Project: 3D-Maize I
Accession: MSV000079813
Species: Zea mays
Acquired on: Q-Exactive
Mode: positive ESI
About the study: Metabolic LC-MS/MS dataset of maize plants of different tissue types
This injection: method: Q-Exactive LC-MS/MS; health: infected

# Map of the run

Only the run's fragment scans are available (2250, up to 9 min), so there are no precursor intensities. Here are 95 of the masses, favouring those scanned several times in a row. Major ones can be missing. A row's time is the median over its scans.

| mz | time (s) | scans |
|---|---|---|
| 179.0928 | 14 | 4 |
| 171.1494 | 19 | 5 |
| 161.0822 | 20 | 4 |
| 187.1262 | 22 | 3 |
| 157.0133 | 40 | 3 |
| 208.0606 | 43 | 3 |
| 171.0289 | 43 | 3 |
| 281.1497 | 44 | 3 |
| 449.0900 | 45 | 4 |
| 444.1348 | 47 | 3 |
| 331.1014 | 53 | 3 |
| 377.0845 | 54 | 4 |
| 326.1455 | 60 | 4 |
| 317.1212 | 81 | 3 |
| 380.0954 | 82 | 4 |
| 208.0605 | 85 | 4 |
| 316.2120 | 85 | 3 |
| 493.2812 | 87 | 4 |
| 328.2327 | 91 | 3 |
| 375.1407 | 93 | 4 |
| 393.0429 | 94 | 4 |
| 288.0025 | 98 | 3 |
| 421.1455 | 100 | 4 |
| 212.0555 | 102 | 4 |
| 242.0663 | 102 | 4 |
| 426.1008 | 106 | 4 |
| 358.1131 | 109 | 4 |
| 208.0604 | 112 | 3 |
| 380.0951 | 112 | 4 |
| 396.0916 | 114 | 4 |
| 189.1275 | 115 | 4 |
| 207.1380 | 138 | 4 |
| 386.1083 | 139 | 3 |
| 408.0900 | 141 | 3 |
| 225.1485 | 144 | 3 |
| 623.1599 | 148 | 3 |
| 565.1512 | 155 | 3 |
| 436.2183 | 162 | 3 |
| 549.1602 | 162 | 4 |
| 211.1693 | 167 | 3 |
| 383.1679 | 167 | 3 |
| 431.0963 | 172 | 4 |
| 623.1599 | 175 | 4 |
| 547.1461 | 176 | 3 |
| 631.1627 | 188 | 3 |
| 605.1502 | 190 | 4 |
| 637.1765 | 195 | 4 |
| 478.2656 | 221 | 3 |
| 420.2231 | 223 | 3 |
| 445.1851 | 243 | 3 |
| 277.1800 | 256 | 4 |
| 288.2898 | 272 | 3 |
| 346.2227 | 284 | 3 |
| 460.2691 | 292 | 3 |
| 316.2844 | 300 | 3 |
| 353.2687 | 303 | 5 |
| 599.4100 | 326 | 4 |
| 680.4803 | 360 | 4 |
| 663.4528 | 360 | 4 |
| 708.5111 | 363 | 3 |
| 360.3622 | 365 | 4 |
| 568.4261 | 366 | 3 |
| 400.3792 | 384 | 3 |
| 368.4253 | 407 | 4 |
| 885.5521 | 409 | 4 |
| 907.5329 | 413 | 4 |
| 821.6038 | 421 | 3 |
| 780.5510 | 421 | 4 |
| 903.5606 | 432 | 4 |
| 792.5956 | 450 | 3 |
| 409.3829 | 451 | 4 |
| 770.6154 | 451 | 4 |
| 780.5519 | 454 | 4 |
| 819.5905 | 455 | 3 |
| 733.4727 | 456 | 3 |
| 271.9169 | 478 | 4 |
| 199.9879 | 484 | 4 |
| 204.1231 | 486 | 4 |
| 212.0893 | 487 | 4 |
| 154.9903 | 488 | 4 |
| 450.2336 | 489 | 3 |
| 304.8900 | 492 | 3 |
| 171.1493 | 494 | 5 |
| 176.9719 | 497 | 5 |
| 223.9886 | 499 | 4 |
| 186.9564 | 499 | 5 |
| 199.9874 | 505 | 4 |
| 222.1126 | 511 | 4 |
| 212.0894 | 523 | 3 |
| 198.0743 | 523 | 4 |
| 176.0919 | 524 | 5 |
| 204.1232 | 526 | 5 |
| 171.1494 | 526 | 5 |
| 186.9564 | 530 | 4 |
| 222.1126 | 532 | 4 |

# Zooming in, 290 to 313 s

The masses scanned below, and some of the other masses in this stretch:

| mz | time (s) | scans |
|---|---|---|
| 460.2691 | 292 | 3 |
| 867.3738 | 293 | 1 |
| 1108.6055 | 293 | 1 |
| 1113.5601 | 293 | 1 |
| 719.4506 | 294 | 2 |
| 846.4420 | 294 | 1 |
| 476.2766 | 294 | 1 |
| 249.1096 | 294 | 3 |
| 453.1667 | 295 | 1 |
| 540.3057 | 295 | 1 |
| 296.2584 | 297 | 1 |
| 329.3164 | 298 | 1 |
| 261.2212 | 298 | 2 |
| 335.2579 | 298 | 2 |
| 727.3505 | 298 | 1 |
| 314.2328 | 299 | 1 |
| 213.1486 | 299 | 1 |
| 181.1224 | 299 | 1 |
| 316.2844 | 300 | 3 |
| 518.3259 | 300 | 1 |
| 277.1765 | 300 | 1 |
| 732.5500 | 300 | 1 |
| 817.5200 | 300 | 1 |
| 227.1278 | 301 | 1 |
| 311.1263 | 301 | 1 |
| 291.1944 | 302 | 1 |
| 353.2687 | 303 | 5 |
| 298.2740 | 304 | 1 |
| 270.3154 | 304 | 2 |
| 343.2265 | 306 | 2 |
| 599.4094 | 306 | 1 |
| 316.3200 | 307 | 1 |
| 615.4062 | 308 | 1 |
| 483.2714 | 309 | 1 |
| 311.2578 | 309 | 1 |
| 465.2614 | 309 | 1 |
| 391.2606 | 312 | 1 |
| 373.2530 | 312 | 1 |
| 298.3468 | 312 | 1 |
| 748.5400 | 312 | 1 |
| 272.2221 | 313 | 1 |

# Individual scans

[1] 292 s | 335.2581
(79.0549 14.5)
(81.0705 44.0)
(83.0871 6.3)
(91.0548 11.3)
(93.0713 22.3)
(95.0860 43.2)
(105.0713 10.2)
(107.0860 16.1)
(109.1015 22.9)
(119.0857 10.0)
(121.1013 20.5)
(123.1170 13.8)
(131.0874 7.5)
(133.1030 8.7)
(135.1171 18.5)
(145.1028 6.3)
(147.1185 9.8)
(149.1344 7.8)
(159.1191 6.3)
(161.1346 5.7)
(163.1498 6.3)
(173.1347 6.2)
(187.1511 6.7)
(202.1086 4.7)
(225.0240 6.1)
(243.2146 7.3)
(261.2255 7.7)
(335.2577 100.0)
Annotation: Tentatively the lipid MG 18:3 (C21H36O4, [M+H-H2O]+). (p = 0.51).
Peak assignments:
- 79.0549 = C6H7+
- 81.0705 = C6H9+
- 91.0548 = C7H7+
- 95.0860 = C7H11+
- 107.0860 = C8H11+
- 109.1015 = C8H13+
- 119.0857 = C9H11+
- 121.1013 = C9H13+
- 123.1170 = C9H15+
- 135.1171 = C10H15+
- 335.2577 = C21H35O3+ precursor

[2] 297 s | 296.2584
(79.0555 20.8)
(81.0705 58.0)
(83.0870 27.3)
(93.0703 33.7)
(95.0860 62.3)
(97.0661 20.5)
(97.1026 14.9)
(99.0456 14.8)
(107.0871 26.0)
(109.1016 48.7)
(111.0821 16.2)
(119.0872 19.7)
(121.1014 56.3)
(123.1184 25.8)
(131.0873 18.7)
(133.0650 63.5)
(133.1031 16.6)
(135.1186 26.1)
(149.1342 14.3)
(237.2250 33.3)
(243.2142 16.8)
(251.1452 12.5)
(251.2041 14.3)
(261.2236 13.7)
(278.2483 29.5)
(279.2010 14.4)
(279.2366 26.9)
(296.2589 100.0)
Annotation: The ion is C18H34NO2+.

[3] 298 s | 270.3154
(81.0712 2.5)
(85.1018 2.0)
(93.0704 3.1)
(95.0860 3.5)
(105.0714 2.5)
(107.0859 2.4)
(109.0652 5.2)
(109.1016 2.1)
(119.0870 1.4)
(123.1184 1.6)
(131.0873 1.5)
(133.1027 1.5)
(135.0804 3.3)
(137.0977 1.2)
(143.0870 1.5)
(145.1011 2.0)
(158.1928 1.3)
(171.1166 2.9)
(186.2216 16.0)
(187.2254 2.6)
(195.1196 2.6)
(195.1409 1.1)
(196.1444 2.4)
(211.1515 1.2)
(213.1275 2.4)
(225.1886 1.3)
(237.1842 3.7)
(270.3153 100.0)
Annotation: The ion is C18H40N+.

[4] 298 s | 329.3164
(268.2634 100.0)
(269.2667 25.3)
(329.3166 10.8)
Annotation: Likely N,N-dimethyl-3-(tetradecanoylamino)propan-1-amine oxide, CCCCCCCCCCCCCC(=O)NCCC[N+](C)(C)[O-] or a close isomer (C19H40N2O2, [M+H]+). (p = 0.72). Likely class: Fatty Acyls.
Peak assignments:
- 268.2634 = C17H34NO+ (C2H7NO lost)
- 329.3166 = C19H41N2O2+ precursor

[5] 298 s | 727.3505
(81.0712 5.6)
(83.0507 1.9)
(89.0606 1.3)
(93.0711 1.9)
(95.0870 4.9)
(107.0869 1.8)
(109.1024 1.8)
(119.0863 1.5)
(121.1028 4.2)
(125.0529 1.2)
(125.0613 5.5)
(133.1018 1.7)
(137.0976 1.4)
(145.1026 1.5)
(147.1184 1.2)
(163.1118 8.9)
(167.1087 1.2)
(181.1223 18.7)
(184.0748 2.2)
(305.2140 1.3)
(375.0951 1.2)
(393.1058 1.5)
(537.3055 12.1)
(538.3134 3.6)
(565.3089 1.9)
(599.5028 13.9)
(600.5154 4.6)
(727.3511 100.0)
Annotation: Fragments with one fitting formula: 133.1018 C10H13+, 119.0863 C9H11+, 89.0606 C4H9O2+. Formula: undetermined. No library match.

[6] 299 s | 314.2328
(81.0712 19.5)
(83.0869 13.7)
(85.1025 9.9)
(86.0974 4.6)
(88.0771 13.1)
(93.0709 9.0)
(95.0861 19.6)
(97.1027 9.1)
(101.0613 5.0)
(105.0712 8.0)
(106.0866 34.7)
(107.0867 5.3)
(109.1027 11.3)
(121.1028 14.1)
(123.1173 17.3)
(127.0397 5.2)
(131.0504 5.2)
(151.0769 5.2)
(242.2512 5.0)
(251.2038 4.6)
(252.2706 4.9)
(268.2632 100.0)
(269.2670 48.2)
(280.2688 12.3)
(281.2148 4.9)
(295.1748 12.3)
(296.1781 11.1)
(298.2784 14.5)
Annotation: Ion formula probably C17H32NO4+.

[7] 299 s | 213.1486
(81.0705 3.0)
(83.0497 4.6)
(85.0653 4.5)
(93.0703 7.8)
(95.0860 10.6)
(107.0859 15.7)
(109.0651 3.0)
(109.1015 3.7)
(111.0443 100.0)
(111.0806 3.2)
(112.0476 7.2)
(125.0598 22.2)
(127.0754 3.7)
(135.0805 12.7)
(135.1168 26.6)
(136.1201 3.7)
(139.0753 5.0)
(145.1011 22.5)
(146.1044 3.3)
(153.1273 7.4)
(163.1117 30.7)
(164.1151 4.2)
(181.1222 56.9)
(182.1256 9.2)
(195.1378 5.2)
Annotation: The ion is C12H21O3+. (p = 1.00).
Peak assignments:
- 83.0497 = C5H7O+
- 85.0653 = C5H9O+
- 93.0703 = C7H9+
- 95.0860 = C7H11+
- 107.0859 = C8H11+
- 111.0443 = C6H7O2+
- 125.0598 = C7H9O2+ (C5H12O lost)
- 135.0805 = C9H11O+
- 135.1168 = C10H15+ (C2H6O3 lost)
- 139.0753 = C8H11O2+ (C4H10O lost)
- 145.1011 = C11H13+
- 153.1273 = C10H17O+ (C2H4O2 lost)
- 163.1117 = C11H15O+
- 181.1222 = C11H17O2+ (CH4O lost)
- 195.1378 = C12H19O2+ (H2O lost)

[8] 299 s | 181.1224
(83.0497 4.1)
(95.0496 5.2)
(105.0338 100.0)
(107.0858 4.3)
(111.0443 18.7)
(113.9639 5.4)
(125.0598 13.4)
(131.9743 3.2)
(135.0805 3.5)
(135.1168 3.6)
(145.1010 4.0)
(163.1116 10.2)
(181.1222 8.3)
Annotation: Likely formula C11H16O2 ([M+H]+, ion C11H17O2+). Much of the strong signal is not assigned to this ion.

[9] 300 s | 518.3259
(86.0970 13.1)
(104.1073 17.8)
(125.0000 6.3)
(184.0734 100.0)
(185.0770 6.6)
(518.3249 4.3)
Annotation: lysophosphatidylcholine; LPC 18:3; C26H48NO7P; [M+H]+.
Peak assignments:
- 86.0970 = C5H12N+
- 104.1073 = C5H14NO+
- 125.0000 = C2H6O4P+
- 184.0734 = C5H15NO4P+
- 518.3249 = C26H49NO7P+ precursor

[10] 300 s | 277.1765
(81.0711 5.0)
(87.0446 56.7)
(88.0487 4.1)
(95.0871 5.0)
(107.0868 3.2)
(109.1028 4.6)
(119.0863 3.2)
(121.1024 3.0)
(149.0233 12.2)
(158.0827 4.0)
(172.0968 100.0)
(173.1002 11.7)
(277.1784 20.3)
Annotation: Ion formula probably C12H25N2O5+. (p = 0.90).
Peak assignments:
- 87.0446 = C4H7O2+
- 149.0233 = C8H5O3+
- 172.0968 = C8H14NO3+
- 277.1784 = C12H25N2O5+ precursor

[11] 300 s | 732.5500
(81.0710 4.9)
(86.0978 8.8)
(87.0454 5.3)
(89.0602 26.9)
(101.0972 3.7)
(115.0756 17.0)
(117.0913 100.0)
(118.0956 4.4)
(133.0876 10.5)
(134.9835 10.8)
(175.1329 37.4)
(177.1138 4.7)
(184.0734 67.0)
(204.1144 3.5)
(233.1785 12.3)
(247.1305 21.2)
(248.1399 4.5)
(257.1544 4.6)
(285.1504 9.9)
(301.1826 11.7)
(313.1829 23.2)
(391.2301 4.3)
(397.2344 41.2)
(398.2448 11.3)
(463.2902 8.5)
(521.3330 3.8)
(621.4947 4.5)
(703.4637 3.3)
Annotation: [M+H]+ of PC 32:1, C40H78NO8P (rule-based lipid annotation).
Peak assignments:
- 81.0710 = C6H9+
- 115.0756 = C6H11O2+
- 117.0913 = C6H13O2+
- 134.9835 = C3H4O4P+
- 175.1329 = C9H19O3+
- 184.0734 = C5H15NO4P+
- 233.1785 = C15H23NO+•
- 257.1544 = C17H21O2+
- 285.1504 = C18H21O3+
- 301.1826 = C22H23N+•
- 397.2344 = C18H38O7P+
- 398.2448 = C21H37NO4P+

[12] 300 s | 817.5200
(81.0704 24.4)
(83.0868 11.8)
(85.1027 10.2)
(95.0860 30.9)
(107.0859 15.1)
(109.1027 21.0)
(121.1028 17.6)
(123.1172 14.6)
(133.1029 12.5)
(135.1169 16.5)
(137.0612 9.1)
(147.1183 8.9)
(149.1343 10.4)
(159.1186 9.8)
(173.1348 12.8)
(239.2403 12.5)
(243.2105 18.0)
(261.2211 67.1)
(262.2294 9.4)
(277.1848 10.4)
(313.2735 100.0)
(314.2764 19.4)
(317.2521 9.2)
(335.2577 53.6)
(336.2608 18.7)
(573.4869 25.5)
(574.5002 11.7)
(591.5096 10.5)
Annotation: Fragments with one fitting formula: 135.1169 C10H15+, 123.1172 C9H15+, 107.0859 C8H11+, 95.0860 C7H11+, 81.0704 C6H9+. Formula: undetermined. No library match.

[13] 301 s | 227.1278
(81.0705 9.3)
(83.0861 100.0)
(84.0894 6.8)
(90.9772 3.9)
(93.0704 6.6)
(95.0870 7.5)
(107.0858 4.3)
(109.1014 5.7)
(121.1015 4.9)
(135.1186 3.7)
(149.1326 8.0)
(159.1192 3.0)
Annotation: Likely formula C12H18O4 ([M+H]+, ion C12H19O4+). (p = 0.98).
Peak assignments:
- 81.0705 = C6H9+
- 83.0861 = C6H11+
- 93.0704 = C7H9+
- 107.0858 = C8H11+
- 109.1014 = C8H13+
- 121.1015 = C9H13+
- 149.1326 = C11H17+ (CH2O4 lost)

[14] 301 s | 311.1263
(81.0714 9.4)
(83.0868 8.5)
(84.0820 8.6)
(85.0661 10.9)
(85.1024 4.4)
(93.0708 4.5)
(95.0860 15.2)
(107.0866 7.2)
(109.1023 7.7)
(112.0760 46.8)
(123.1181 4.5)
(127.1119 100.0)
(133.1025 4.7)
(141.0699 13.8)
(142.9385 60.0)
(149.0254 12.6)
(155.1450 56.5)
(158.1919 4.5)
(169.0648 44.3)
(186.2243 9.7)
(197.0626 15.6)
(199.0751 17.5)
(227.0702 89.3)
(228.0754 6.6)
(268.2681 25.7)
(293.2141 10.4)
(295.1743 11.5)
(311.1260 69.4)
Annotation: Fragments with one fitting formula: 141.0699 C11H9+, 112.0760 C6H10NO+, 95.0860 C7H11+. Formula: undetermined. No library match.

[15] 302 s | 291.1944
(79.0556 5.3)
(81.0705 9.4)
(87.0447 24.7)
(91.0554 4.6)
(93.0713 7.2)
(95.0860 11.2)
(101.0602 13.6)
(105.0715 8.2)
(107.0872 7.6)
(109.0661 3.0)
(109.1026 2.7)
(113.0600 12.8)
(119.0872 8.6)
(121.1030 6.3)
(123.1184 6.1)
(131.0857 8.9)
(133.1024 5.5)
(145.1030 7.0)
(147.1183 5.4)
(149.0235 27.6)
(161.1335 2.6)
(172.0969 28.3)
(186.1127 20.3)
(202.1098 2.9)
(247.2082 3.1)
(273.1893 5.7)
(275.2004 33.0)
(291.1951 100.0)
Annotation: Ion formula probably C18H27O3+.

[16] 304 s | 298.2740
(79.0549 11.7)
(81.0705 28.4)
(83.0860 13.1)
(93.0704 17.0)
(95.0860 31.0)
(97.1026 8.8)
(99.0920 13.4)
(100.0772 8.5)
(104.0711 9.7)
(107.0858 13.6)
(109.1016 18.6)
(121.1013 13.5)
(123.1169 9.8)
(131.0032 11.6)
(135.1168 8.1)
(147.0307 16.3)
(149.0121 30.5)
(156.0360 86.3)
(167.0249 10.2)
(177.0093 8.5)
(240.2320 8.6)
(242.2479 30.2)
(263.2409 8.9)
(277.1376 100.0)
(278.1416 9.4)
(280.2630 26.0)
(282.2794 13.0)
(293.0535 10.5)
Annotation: The ion is C18H36NO2+. Much of the strong signal is not assigned to this ion.

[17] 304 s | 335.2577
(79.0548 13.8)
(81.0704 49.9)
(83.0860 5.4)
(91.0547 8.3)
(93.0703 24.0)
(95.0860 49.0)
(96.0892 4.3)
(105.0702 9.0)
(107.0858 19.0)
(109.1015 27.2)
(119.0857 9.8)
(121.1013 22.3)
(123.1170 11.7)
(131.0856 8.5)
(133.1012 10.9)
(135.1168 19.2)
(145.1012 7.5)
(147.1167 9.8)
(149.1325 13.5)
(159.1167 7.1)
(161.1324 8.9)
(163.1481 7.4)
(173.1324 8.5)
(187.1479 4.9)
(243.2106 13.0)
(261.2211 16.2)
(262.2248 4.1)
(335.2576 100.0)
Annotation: The ion is C21H35O3+. (p = 1.00).
Peak assignments:
- 79.0548 = C6H7+
- 81.0704 = C6H9+
- 83.0860 = C6H11+
- 91.0547 = C7H7+
- 93.0703 = C7H9+
- 95.0860 = C7H11+
- 105.0702 = C8H9+
- 107.0858 = C8H11+
- 109.1015 = C8H13+
- 119.0857 = C9H11+
- 121.1013 = C9H13+
- 123.1170 = C9H15+
- 131.0856 = C10H11+
- 133.1012 = C10H13+
- 135.1168 = C10H15+
- 145.1012 = C11H13+
- 147.1167 = C11H15+
- 149.1325 = C11H17+
- 159.1167 = C12H15+
- 161.1324 = C12H17+
- 163.1481 = C12H19+
- 173.1324 = C13H17+
- 187.1479 = C14H19+
- 243.2106 = C18H27+ (C3H8O3 lost)
- 261.2211 = C18H29O+ (C3H6O2 lost)
- 335.2576 = C21H35O3+ precursor

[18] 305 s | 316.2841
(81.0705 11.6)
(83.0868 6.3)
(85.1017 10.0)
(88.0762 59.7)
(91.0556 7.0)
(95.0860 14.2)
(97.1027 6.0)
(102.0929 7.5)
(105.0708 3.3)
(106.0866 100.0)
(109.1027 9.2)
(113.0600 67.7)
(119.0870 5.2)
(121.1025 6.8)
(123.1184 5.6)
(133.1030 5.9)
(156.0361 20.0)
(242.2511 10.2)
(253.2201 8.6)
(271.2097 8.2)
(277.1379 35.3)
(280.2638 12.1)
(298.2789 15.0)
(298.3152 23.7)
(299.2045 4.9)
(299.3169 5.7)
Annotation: The ion is C18H38NO3+. (p = 0.98).
Peak assignments:
- 81.0705 = C6H9+
- 85.1017 = C6H13+
- 88.0762 = C4H10NO+
- 95.0860 = C7H11+
- 106.0866 = C4H12NO2+
- 113.0600 = C6H9O2+
- 280.2638 = C18H34NO+ (2 H2O lost)

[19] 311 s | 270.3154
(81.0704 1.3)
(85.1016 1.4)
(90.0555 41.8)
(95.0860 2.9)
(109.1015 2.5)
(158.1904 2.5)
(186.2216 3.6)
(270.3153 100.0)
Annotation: The ion is C18H40N+.

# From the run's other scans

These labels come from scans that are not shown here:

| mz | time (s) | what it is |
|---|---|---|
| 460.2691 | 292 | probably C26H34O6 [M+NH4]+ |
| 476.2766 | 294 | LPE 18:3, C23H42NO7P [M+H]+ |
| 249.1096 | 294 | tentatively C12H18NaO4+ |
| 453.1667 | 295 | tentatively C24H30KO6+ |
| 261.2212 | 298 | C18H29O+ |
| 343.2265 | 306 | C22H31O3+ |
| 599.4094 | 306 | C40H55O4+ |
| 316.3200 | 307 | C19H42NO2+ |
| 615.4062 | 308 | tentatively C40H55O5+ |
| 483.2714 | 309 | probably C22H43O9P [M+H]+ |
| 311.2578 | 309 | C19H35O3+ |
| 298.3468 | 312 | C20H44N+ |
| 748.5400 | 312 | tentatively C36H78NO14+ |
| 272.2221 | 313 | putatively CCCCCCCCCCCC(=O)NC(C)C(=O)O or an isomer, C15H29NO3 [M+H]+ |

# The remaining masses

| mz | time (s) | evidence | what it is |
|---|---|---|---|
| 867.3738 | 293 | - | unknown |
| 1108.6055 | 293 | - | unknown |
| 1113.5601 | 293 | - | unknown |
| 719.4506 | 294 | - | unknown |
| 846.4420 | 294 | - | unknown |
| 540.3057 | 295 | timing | probably [M+Na]+ of the molecule that gives 518.3259 (LPC 18:3) |
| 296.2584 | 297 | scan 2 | probably C18H34NO2+ |
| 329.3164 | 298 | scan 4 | likely N,N-dimethyl-3-(tetradecanoylamino)propan-1-amine oxide or an isomer, C19H40N2O2 [M+H]+, usually a lab contaminant |
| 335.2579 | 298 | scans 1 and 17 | tentatively MG 18:3, C21H36O4 [M+H-H2O]+ |
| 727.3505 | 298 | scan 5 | unknown |
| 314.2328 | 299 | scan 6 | tentatively C17H32NO4+ |
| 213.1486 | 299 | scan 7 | C12H21O3+ |
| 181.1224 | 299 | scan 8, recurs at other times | probably C11H16O2 [M+H]+ (the spectrum may be mixed) (perhaps background, or a peak's tail) |
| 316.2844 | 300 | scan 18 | C18H38NO3+ |
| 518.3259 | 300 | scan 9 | LPC 18:3, C26H48NO7P [M+H]+ |
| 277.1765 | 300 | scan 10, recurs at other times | tentatively C12H25N2O5+ (perhaps background, or a peak's tail) |
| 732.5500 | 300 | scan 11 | PC 32:1, C40H78NO8P [M+H]+ |
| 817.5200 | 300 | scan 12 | unknown |
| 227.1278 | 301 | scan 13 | probably C12H18O4 [M+H]+ |
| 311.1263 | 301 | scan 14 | unknown |
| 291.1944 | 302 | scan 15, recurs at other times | tentatively C18H27O3+ (perhaps background, or a peak's tail) |
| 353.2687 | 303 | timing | probably [M+H]+ of the molecule that gives 335.2579 (tentatively MG 18:3) |
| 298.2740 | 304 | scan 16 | probably C18H36NO2+ (the spectrum may be mixed) |
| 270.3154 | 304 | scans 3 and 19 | probably C18H40N+ |
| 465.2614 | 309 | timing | probably [M+H-H2O]+ of the molecule that gives 483.2714 (C22H43O9P) |
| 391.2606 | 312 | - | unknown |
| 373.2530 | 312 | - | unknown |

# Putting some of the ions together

- At 298 s, 2 masses probably come from one molecule, tentatively MG 18:3 (C21H36O4): 335.2579 [M+H-H2O]+ and 353.2687 [M+H]+.
- At 300 s, 2 masses probably come from one molecule, LPC 18:3 (C26H48NO7P): 518.3259 [M+H]+ and 540.3057 [M+Na]+.
- At 309 s, 2 masses probably come from one molecule, C22H43O9P: 483.2714 [M+H]+ and 465.2614 [M+H-H2O]+.